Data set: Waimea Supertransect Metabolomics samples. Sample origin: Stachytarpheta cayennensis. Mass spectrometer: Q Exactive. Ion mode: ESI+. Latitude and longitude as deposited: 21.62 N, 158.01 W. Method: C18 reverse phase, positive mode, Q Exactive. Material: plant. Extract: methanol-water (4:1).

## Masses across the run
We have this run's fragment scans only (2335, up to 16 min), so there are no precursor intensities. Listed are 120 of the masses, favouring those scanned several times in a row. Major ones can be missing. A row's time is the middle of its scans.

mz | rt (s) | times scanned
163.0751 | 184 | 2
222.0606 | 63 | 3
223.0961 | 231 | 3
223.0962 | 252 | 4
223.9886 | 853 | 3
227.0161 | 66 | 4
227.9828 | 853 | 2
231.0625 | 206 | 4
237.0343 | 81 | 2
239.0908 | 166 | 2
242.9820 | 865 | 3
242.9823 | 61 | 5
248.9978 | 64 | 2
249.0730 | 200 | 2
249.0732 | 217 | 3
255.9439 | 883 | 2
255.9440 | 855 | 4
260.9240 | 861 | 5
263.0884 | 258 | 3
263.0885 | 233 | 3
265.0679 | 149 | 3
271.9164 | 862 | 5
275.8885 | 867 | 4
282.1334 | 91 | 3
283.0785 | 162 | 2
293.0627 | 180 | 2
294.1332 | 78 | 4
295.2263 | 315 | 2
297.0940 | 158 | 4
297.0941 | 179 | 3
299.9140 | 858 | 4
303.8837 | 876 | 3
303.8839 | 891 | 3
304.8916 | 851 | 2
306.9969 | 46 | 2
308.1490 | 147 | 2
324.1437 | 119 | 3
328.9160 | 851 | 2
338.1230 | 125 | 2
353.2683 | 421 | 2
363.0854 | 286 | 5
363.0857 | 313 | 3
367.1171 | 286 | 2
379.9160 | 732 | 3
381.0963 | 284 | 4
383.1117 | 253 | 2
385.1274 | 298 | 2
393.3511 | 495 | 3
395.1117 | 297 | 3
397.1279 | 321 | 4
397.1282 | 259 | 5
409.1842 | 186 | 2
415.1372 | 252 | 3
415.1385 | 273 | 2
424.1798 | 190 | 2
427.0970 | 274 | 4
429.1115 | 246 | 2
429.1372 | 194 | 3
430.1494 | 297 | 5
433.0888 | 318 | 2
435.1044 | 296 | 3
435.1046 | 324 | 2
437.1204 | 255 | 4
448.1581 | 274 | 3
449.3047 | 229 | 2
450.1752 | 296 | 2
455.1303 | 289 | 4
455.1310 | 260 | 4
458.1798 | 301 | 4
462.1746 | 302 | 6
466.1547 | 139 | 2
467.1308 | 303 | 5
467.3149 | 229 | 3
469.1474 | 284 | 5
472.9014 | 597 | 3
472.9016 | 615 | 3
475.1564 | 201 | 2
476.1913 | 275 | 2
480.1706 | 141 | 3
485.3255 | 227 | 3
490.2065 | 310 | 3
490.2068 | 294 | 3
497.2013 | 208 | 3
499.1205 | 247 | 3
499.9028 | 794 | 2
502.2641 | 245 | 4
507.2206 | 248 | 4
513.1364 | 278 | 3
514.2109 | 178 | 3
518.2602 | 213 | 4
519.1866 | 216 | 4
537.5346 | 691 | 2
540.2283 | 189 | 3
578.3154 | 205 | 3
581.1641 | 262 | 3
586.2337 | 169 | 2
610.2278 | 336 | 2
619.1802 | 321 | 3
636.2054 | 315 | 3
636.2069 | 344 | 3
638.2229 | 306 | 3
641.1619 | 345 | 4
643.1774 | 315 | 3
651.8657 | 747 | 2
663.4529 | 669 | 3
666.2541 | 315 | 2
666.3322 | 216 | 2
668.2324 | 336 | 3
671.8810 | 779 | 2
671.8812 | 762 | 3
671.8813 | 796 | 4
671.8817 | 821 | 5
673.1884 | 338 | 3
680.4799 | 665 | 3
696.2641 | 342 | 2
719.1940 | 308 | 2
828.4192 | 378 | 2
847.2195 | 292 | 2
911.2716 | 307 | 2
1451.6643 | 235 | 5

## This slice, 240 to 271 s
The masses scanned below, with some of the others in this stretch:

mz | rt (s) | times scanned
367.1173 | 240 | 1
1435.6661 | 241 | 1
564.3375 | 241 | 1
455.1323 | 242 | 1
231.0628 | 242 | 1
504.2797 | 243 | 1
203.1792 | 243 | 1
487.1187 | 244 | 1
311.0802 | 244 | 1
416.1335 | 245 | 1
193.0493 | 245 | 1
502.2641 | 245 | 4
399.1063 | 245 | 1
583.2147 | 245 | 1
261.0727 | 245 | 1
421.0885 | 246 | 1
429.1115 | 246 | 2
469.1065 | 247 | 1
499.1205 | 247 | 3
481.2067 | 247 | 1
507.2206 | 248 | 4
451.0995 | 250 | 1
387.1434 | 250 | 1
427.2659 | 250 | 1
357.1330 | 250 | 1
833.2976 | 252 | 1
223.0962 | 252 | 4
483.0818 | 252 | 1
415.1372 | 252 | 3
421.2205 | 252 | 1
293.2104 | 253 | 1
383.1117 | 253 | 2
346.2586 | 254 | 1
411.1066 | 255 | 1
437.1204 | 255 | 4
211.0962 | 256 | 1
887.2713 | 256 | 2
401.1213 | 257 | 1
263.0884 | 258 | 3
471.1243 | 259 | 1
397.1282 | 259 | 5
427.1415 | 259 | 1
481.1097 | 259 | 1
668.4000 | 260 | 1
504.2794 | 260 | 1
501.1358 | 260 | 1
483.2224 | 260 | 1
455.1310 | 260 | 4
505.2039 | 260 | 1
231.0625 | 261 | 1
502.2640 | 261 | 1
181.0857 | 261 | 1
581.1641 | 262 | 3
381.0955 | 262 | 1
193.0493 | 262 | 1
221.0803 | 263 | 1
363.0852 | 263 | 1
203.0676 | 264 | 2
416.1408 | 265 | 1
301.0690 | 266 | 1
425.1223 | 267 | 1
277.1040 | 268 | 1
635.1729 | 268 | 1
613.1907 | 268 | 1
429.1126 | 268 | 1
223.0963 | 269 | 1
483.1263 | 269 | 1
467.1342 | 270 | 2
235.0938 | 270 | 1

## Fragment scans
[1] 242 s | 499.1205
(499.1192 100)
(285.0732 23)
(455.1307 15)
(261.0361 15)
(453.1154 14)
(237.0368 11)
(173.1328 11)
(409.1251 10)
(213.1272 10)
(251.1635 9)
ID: Best ion formula, uncertain: C23H24NaO11+.
Assigned peaks: 173.1328 C13H17+ | 213.1272 C15H17O+ | 237.0368 C9H10NaO6+ | 285.0732 C14H14NaO5+ | 409.1251 C21H22NaO7+ (loss of C2H2O4) | 453.1154 C22H22NaO9+ (loss of CH2O2) | 455.1307 C22H24NaO9+ (loss of CO2) | 499.1192 C23H24NaO11+ (precursor)

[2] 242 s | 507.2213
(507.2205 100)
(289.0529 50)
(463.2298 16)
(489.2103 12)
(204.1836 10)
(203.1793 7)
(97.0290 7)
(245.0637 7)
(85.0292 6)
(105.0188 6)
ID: Best ion formula, uncertain: C24H36NaO10+. This scan alone may not settle the call.
Assigned peaks: 85.0292 C4H5O2+ | 97.0290 C5H5O2+ | 105.0188 C3H5O4+ | 203.1793 C15H23+ | 245.0637 C8H14NaO7+ | 289.0529 C9H14NaO9+ | 463.2298 C23H36NaO8+ (loss of CO2) | 489.2103 C24H34NaO9+ (loss of H2O) | 507.2205 C24H36NaO10+ (precursor)

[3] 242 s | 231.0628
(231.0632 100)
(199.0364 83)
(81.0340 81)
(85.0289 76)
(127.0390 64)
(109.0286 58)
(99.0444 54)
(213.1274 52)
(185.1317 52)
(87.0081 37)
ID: Ion C11H12NaO4+, likely [M+Na]+ of C11H12O4; structure open. This scan alone may not settle the call.
Assigned peaks: 81.0340 C5H5O+ | 85.0289 C4H5O2+ | 87.0081 C3H3O3+ | 99.0444 C5H7O2+ | 109.0286 C6H5O2+ | 127.0390 C6H7O3+ | 199.0364 C10H8NaO3+ (loss of CH4O) | 231.0632 C11H12NaO4+ (precursor)

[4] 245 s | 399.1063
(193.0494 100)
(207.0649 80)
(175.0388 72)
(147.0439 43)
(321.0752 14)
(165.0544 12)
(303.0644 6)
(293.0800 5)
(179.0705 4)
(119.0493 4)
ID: Best ion formula, uncertain: C21H19O8+.
Assigned peaks: 147.0439 C9H7O2+ | 165.0544 C9H9O3+ | 175.0388 C10H7O3+ | 193.0494 C10H9O4+ | 207.0649 C11H11O4+ | 321.0752 C19H13O5+ (loss of C2H6O3)

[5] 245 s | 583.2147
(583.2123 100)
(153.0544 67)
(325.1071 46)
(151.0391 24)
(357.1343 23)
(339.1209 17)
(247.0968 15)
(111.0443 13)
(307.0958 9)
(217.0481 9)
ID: Small ions: 153.0544 C8H9O3+, 111.0443 C6H7O2+. Formula: undetermined. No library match.

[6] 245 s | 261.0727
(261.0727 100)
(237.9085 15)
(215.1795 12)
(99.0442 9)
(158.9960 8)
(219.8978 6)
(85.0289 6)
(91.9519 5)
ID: Best ion formula, uncertain: C12H14NaO5+. This scan alone may not settle the call.

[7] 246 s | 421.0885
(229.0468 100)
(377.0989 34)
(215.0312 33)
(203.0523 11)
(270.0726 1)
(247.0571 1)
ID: Best ion formula, uncertain: C21H18NaO8+. This ion alone may not settle the call.
Assigned peaks: 215.0312 C10H8NaO4+ | 229.0468 C11H10NaO4+ | 377.0989 C20H18NaO6+ (loss of CO2)

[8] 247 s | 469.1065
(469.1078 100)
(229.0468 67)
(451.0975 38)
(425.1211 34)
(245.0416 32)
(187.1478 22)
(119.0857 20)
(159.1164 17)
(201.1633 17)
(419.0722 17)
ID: Losses from the precursor: H2O to 451.0975. Small ions: 119.0857 C9H11+. Formula: undetermined. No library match.

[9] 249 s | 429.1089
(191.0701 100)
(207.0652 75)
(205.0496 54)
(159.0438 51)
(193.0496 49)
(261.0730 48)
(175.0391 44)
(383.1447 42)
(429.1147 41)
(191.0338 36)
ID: Ranked ion formulas (unconfirmed): C19H22N2NaO6S+ 0.31. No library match.

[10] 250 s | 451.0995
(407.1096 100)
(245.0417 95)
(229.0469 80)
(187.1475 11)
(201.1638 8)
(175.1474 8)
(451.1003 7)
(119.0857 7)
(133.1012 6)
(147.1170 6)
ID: Ion C22H20NaO9+, likely [M+Na]+ of C22H20O9; structure open.
Assigned peaks: 119.0857 C9H11+ | 133.1012 C10H13+ | 147.1170 C11H15+ | 229.0469 C11H10NaO4+ | 245.0417 C11H10NaO5+ | 407.1096 C21H20NaO7+ (loss of CO2) | 451.1003 C22H20NaO9+ (precursor)

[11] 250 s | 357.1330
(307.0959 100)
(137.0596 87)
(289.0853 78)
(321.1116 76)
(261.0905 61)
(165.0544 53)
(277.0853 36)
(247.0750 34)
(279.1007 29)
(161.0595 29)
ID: [M+H]+ of C20H20O6; a weak lead is Balanophonin, COc1cc(C2Oc3c(OC)cc(C=CC=O)cc3C2CO)ccc1O or something close to it.
Ranked candidates for C20H20O6 [M+H]+: Balanophonin, COc1cc(C2Oc3c(OC)cc(C=CC=O)cc3C2CO)ccc1O 0.39 | COc1cc2c(cc1O)-c1c(OC)cc(C=CC=O)cc1C(CO)C2O 0.04 | other 0.57
Assigned peaks: 137.0596 C8H9O2+ | 161.0595 C10H9O2+ | 165.0544 C9H9O3+ | 247.0750 C17H11O2+ | 261.0905 C18H13O2+ | 277.0853 C18H13O3+ | 289.0853 C19H13O3+ | 307.0959 C19H15O4+ | 321.1116 C20H17O4+ (loss of 2 H2O)

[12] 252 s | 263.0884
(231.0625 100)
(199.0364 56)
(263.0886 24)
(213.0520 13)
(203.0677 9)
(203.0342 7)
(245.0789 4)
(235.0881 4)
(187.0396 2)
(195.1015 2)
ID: Best ion formula, uncertain: C12H16NaO5+. This ion alone may not settle the call.
Assigned peaks: 203.0677 C10H12NaO3+ (loss of C2H4O2) | 231.0625 C11H12NaO4+ (loss of CH4O) | 263.0886 C12H16NaO5+ (precursor)

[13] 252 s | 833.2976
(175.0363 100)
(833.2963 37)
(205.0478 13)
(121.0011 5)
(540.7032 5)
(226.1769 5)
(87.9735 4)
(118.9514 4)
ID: Ion C42H50NaO16+, likely [M+Na]+ of C42H50O16; structure open. This scan alone may not settle the call.
Ranked candidates for C42H50O16 [M+Na]+: COc1cc(C(O)C(CO)Oc2c(OC)cc(C3OCC4C(c5cc(OC)c(OC(CO)C(O)c6ccc(O)c(OC)c6)c(OC)c5)OCC34)cc2OC)ccc1O 0.16 | COc1cc(C(O)C(CO)Oc2ccc(C(O)C(CO)Oc3c(OC)cc(C4OCC5C(c6cc(OC)c(O)c(OC)c6)OCC45)cc3OC)cc2OC)ccc1O 0.04 | COc1cc(C(O)C(CO)Oc2c(OC)cc(C(O)C(CO)Oc3c(OC)cc(C4Oc5c(OC)cc(C=CCO)cc5C4CO)cc3OC)cc2OC)ccc1O 0.03 | COc1cc(C(O)C(CO)Oc2c(OC)cc(C3OCC4C(c5cc(OC)c(OC(CO)C(O)c6cccc(O)c6OC)c(OC)c5)OCC34)cc2OC)ccc1O 0.03 | other 0.74
Assigned peaks: 175.0363 C8H8NaO3+ | 205.0478 C9H10NaO4+ | 833.2963 C42H50NaO16+ (precursor)

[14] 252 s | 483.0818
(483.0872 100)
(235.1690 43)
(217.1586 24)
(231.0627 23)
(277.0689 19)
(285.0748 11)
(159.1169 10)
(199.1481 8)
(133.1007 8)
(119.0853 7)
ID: Small ions: 159.1169 C12H15+, 119.0853 C9H11+. Formula: undetermined. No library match.

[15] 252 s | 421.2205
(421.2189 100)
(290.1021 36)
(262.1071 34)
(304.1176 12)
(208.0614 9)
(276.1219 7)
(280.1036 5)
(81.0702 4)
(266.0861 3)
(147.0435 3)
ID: Best ion formula, uncertain: C21H34NaO7+. This scan alone may not settle the call.

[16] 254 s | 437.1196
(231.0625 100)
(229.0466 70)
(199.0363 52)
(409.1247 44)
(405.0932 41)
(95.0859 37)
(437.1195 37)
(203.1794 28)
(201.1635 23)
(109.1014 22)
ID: Ion C22H22NaO8+, likely [M+Na]+ of C22H22O8; structure open.
Assigned peaks: 95.0859 C7H11+ | 109.1014 C8H13+ | 199.0363 C10H8NaO3+ | 229.0466 C11H10NaO4+ | 231.0625 C11H12NaO4+ | 437.1195 C22H22NaO8+ (precursor)

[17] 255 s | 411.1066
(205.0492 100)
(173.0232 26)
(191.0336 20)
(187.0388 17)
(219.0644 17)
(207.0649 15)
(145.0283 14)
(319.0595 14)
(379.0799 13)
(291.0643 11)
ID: Best ion formula, uncertain: C22H19O8+.
Assigned peaks: 145.0283 C9H5O2+ | 187.0388 C11H7O3+ | 191.0336 C10H7O4+ | 205.0492 C11H9O4+ | 207.0649 C11H11O4+ | 219.0644 C12H11O4+ | 319.0595 C19H11O5+ (loss of C3H8O3)

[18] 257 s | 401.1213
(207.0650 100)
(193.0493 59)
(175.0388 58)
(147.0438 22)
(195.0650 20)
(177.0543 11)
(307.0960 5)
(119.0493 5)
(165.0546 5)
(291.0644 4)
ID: Ion C21H21O8+, likely [M+H]+ of C21H20O8; structure open.
Assigned peaks: 119.0493 C8H7O+ | 147.0438 C9H7O2+ | 165.0546 C9H9O3+ | 175.0388 C10H7O3+ | 177.0543 C10H9O3+ | 193.0493 C10H9O4+ | 195.0650 C10H11O4+ | 207.0650 C11H11O4+ | 307.0960 C19H15O4+ (loss of C2H6O4)

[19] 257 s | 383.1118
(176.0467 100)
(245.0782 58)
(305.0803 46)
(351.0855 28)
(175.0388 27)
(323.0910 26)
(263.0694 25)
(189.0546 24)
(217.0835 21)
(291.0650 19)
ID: The ion is C21H19O7+. This scan alone may not settle the call.
Assigned peaks: 175.0388 C10H7O3+ | 176.0467 C10H8O3+• | 189.0546 C11H9O3+ | 291.0650 C18H11O4+ (loss of C3H8O3) | 305.0803 C19H13O4+ (loss of C2H6O3) | 323.0910 C19H15O5+ (loss of C2H4O2)

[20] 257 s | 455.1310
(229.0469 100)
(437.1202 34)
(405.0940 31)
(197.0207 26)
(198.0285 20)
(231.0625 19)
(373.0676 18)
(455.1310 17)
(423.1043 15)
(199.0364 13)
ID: Best ion formula, uncertain: C22H24NaO9+.
Assigned peaks: 197.0207 C10H6NaO3+ | 198.0285 C10H7NaO3+• | 199.0364 C10H8NaO3+ | 229.0469 C11H10NaO4+ | 231.0625 C11H12NaO4+ | 423.1043 C21H20NaO8+ (loss of CH4O) | 437.1202 C22H22NaO8+ (loss of H2O) | 455.1310 C22H24NaO9+ (precursor)

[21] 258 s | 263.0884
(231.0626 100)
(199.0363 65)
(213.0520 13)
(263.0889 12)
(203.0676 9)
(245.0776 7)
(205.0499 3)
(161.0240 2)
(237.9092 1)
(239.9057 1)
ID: Best ion formula, uncertain: C12H16NaO5+. This ion alone may not settle the call.
Assigned peaks: 203.0676 C10H12NaO3+ (loss of C2H4O2) | 231.0626 C11H12NaO4+ (loss of CH4O) | 263.0889 C12H16NaO5+ (precursor)

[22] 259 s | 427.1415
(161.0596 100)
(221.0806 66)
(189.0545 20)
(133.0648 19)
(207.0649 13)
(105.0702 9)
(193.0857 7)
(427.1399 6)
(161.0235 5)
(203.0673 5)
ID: Small ions: 105.0702 C8H9+. Ranked ion formulas (unconfirmed): C20H27O8S+ 0.49; C23H24ClN2O4+ 0.10. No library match.

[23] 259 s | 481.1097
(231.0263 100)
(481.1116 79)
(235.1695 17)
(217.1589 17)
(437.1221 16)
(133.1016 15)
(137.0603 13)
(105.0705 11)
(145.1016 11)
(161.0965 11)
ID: Ion C23H22NaO10+, likely [M+Na]+ of C23H22O10; structure open. This scan alone may not settle the call.
Assigned peaks: 105.0705 C8H9+ | 133.1016 C10H13+ | 137.0603 C8H9O2+ | 145.1016 C11H13+ | 161.0965 C11H13O+ | 231.0263 C10H8NaO5+ | 437.1221 C22H22NaO8+ (loss of CO2) | 481.1116 C23H22NaO10+ (precursor)

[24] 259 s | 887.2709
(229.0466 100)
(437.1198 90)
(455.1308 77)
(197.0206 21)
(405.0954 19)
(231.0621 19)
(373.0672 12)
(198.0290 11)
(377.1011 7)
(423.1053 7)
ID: Best ion formula, uncertain: C44H48NaO18+.
Assigned peaks: 197.0206 C10H6NaO3+ | 198.0290 C10H7NaO3+• | 229.0466 C11H10NaO4+ | 231.0621 C11H12NaO4+ | 405.0954 C21H18NaO7+ | 423.1053 C21H20NaO8+ | 437.1198 C22H22NaO8+ | 455.1308 C22H24NaO9+

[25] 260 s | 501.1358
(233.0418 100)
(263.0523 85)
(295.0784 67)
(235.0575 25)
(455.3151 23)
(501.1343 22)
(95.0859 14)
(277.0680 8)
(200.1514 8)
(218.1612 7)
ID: Ion C23H26NaO11+, likely [M+Na]+ of C23H26O11; structure open.
Assigned peaks: 95.0859 C7H11+ | 233.0418 C10H10NaO5+ | 235.0575 C10H12NaO5+ | 263.0523 C11H12NaO6+ | 277.0680 C12H14NaO6+ | 295.0784 C12H16NaO7+ | 501.1343 C23H26NaO11+ (precursor)

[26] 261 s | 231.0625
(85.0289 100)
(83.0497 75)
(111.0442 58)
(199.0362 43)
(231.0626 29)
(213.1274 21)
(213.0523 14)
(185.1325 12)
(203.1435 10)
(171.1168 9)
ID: Ion C11H12NaO4+, likely [M+Na]+ of C11H12O4; structure open. This scan alone may not settle the call.
Assigned peaks: 83.0497 C5H7O+ | 85.0289 C4H5O2+ | 111.0442 C6H7O2+ | 199.0362 C10H8NaO3+ (loss of CH4O) | 213.0523 C11H10NaO3+ (loss of H2O) | 231.0626 C11H12NaO4+ (precursor)

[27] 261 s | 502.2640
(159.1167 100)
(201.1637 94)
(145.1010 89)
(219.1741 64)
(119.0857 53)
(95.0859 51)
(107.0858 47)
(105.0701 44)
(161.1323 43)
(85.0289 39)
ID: Ion C24H40NO10+, likely [M+NH4]+ of C24H36O10; structure open. Class: Prenol lipids.
Assigned peaks: 85.0289 C4H5O2+ | 95.0859 C7H11+ | 105.0701 C8H9+ | 107.0858 C8H11+ | 119.0857 C9H11+ | 145.1010 C11H13+ | 159.1167 C12H15+ | 161.1323 C12H17+ | 201.1637 C15H21+ | 219.1741 C15H23O+

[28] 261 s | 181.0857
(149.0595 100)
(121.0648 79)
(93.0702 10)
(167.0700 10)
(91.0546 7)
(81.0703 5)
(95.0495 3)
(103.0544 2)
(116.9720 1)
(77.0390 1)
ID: The ion is C10H13O3+.
Assigned peaks: 81.0703 C6H9+ | 91.0546 C7H7+ (loss of C3H6O3) | 93.0702 C7H9+ (loss of C3H4O3) | 121.0648 C8H9O+ (loss of C2H4O2) | 149.0595 C9H9O2+ (loss of CH4O) | 167.0700 C9H11O3+ (loss of CH2)

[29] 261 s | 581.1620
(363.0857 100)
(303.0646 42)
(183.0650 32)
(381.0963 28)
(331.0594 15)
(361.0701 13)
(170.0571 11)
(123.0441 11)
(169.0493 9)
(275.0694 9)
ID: Best ion formula, uncertain: C30H29O12+.
Assigned peaks: 123.0441 C7H7O2+ | 169.0493 C8H9O4+ | 170.0571 C8H10O4+• | 183.0650 C9H11O4+ | 303.0646 C19H11O4+ | 331.0594 C20H11O5+ | 361.0701 C21H13O6+ | 363.0857 C21H15O6+ | 381.0963 C21H17O7+

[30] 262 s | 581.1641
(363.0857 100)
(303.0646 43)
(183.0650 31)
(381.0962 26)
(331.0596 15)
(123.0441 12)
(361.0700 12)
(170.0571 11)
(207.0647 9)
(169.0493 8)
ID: Best ion formula, uncertain: C30H29O12+.
Assigned peaks: 123.0441 C7H7O2+ | 169.0493 C8H9O4+ | 170.0571 C8H10O4+• | 183.0650 C9H11O4+ | 207.0647 C11H11O4+ | 303.0646 C19H11O4+ | 331.0596 C20H11O5+ | 361.0700 C21H13O6+ | 363.0857 C21H15O6+ | 381.0962 C21H17O7+

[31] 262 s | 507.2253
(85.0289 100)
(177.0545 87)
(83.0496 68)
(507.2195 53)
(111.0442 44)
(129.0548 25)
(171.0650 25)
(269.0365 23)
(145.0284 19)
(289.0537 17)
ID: Small ions: 129.0548 C6H9O3+, 111.0442 C6H7O2+, 85.0289 C4H5O2+, 83.0496 C5H7O+. Formula: undetermined. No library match.

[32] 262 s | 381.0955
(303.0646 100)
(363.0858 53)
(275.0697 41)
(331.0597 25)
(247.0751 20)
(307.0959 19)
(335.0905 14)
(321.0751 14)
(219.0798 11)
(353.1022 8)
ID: Best ion formula, uncertain: C21H17O7+.
Assigned peaks: 219.0798 C16H11O+ | 247.0751 C17H11O2+ | 275.0697 C18H11O3+ | 303.0646 C19H11O4+ (loss of C2H6O3) | 307.0959 C19H15O4+ (loss of C2H2O3) | 321.0751 C19H13O5+ (loss of C2H4O2) | 331.0597 C20H11O5+ | 353.1022 C20H17O6+ (loss of CO) | 363.0858 C21H15O6+ (loss of H2O)

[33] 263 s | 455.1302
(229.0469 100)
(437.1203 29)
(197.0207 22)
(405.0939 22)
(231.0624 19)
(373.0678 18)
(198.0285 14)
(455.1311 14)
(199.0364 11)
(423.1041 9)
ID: Best ion formula, uncertain: C22H24NaO9+.
Assigned peaks: 197.0207 C10H6NaO3+ | 198.0285 C10H7NaO3+• | 199.0364 C10H8NaO3+ | 229.0469 C11H10NaO4+ | 231.0624 C11H12NaO4+ | 437.1203 C22H22NaO8+ (loss of H2O) | 455.1311 C22H24NaO9+ (precursor)

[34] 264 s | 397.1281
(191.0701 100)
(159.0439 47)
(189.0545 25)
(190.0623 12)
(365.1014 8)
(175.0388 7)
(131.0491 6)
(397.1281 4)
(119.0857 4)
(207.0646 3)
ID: The ion is C22H21O7+.
Assigned peaks: 131.0491 C9H7O+ | 159.0439 C10H7O2+ | 175.0388 C10H7O3+ | 189.0545 C11H9O3+ | 190.0623 C11H10O3+• | 191.0701 C11H11O3+ | 365.1014 C21H17O6+ (loss of CH4O) | 397.1281 C22H21O7+ (precursor)

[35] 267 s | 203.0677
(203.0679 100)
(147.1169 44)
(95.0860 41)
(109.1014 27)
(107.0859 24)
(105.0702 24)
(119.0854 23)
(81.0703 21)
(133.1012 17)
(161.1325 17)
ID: The ion is C10H12NaO3+.
Assigned peaks: 81.0703 C6H9+ | 95.0860 C7H11+ | 105.0702 C8H9+ (loss of C2H3NaO3) | 107.0859 C8H11+ (loss of C2HNaO3) | 119.0854 C9H11+ (loss of CHNaO3) | 203.0679 C10H12NaO3+ (precursor)

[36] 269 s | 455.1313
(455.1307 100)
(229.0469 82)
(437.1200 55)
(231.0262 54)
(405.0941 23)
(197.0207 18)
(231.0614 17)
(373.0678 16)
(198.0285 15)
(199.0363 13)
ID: Best ion formula, uncertain: C22H24NaO9+.
Assigned peaks: 197.0207 C10H6NaO3+ | 198.0285 C10H7NaO3+• | 199.0363 C10H8NaO3+ | 229.0469 C11H10NaO4+ | 231.0262 C10H8NaO5+ | 437.1200 C22H22NaO8+ (loss of H2O) | 455.1307 C22H24NaO9+ (precursor)

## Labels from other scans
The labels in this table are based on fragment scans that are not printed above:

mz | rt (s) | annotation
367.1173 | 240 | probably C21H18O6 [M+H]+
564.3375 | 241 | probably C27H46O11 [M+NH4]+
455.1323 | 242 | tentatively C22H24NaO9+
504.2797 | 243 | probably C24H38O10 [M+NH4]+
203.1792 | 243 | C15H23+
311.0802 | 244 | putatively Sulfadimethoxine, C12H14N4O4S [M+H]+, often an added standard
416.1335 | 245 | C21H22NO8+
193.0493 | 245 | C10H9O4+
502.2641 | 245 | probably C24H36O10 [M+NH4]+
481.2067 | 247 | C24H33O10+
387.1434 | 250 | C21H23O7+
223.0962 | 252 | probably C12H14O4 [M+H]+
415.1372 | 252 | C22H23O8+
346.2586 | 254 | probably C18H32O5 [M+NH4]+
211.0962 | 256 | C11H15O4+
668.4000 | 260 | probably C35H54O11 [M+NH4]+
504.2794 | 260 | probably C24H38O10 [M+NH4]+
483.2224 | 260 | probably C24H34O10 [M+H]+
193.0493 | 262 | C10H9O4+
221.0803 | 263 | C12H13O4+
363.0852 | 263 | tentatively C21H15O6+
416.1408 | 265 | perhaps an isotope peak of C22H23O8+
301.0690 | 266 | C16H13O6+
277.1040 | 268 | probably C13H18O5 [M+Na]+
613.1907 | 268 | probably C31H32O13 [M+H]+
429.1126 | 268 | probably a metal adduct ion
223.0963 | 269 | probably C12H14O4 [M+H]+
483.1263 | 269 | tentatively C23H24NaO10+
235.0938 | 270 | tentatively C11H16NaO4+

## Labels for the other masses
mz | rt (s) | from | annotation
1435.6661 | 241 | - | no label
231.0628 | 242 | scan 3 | probably C11H12O4 [M+Na]+
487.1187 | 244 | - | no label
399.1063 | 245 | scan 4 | tentatively C21H19O8+
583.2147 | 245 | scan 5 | no label
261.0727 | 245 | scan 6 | tentatively C12H14NaO5+
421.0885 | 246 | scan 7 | tentatively C21H18NaO8+
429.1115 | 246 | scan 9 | no label
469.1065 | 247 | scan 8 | no label
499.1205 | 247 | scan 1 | tentatively C23H24NaO11+
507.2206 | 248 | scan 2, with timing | probably [M+Na]+ of the molecule that gives 502.2641 (C24H36O10)
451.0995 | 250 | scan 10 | probably C22H20O9 [M+Na]+
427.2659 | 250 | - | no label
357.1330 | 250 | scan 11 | tentatively Balanophonin or an isomer, C20H20O6 [M+H]+
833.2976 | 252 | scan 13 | probably C42H50O16 [M+Na]+
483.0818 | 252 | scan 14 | no label
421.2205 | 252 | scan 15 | tentatively C21H34NaO7+
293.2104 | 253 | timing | probably [M+H-2H2O]+ of the molecule that gives 346.2586 (C18H32O5)
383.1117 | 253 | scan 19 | probably C21H19O7+
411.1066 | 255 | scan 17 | tentatively C22H19O8+
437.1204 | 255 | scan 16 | probably C22H22O8 [M+Na]+
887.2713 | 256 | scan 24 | tentatively C44H48NaO18+
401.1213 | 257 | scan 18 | probably C21H20O8 [M+H]+
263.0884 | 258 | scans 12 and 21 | tentatively C12H16NaO5+
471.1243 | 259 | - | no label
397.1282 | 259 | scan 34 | C22H21O7+
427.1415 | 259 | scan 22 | no label
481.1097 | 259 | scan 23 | probably C23H22O10 [M+Na]+
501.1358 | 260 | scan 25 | probably C23H26O11 [M+Na]+
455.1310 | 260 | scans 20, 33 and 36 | tentatively C22H24NaO9+
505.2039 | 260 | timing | probably [M+Na]+ of the molecule that gives 483.2224 (C24H34O10)
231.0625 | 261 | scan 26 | probably C11H12O4 [M+Na]+
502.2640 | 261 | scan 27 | probably C24H36O10 [M+NH4]+
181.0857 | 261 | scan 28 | C10H13O3+
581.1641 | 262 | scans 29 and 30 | tentatively C30H29O12+
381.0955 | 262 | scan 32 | tentatively C21H17O7+
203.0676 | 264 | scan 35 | C10H12NaO3+
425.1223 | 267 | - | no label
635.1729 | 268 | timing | probably [M+Na]+ of the molecule that gives 613.1907 (C31H32O13)
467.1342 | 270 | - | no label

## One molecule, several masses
- At 245 s, 2 masses probably come from one molecule, C24H36O10: 502.2641 [M+NH4]+ and 507.2206 [M+Na]+.
- At 254 s, 2 masses probably come from one molecule, C18H32O5: 346.2586 [M+NH4]+ and 293.2104 [M+H-2H2O]+.
- At 260 s, 2 masses probably come from one molecule, C24H34O10: 483.2224 [M+H]+ and 505.2039 [M+Na]+.
- At 268 s, 2 masses probably come from one molecule, C31H32O13: 613.1907 [M+H]+ and 635.1729 [M+Na]+.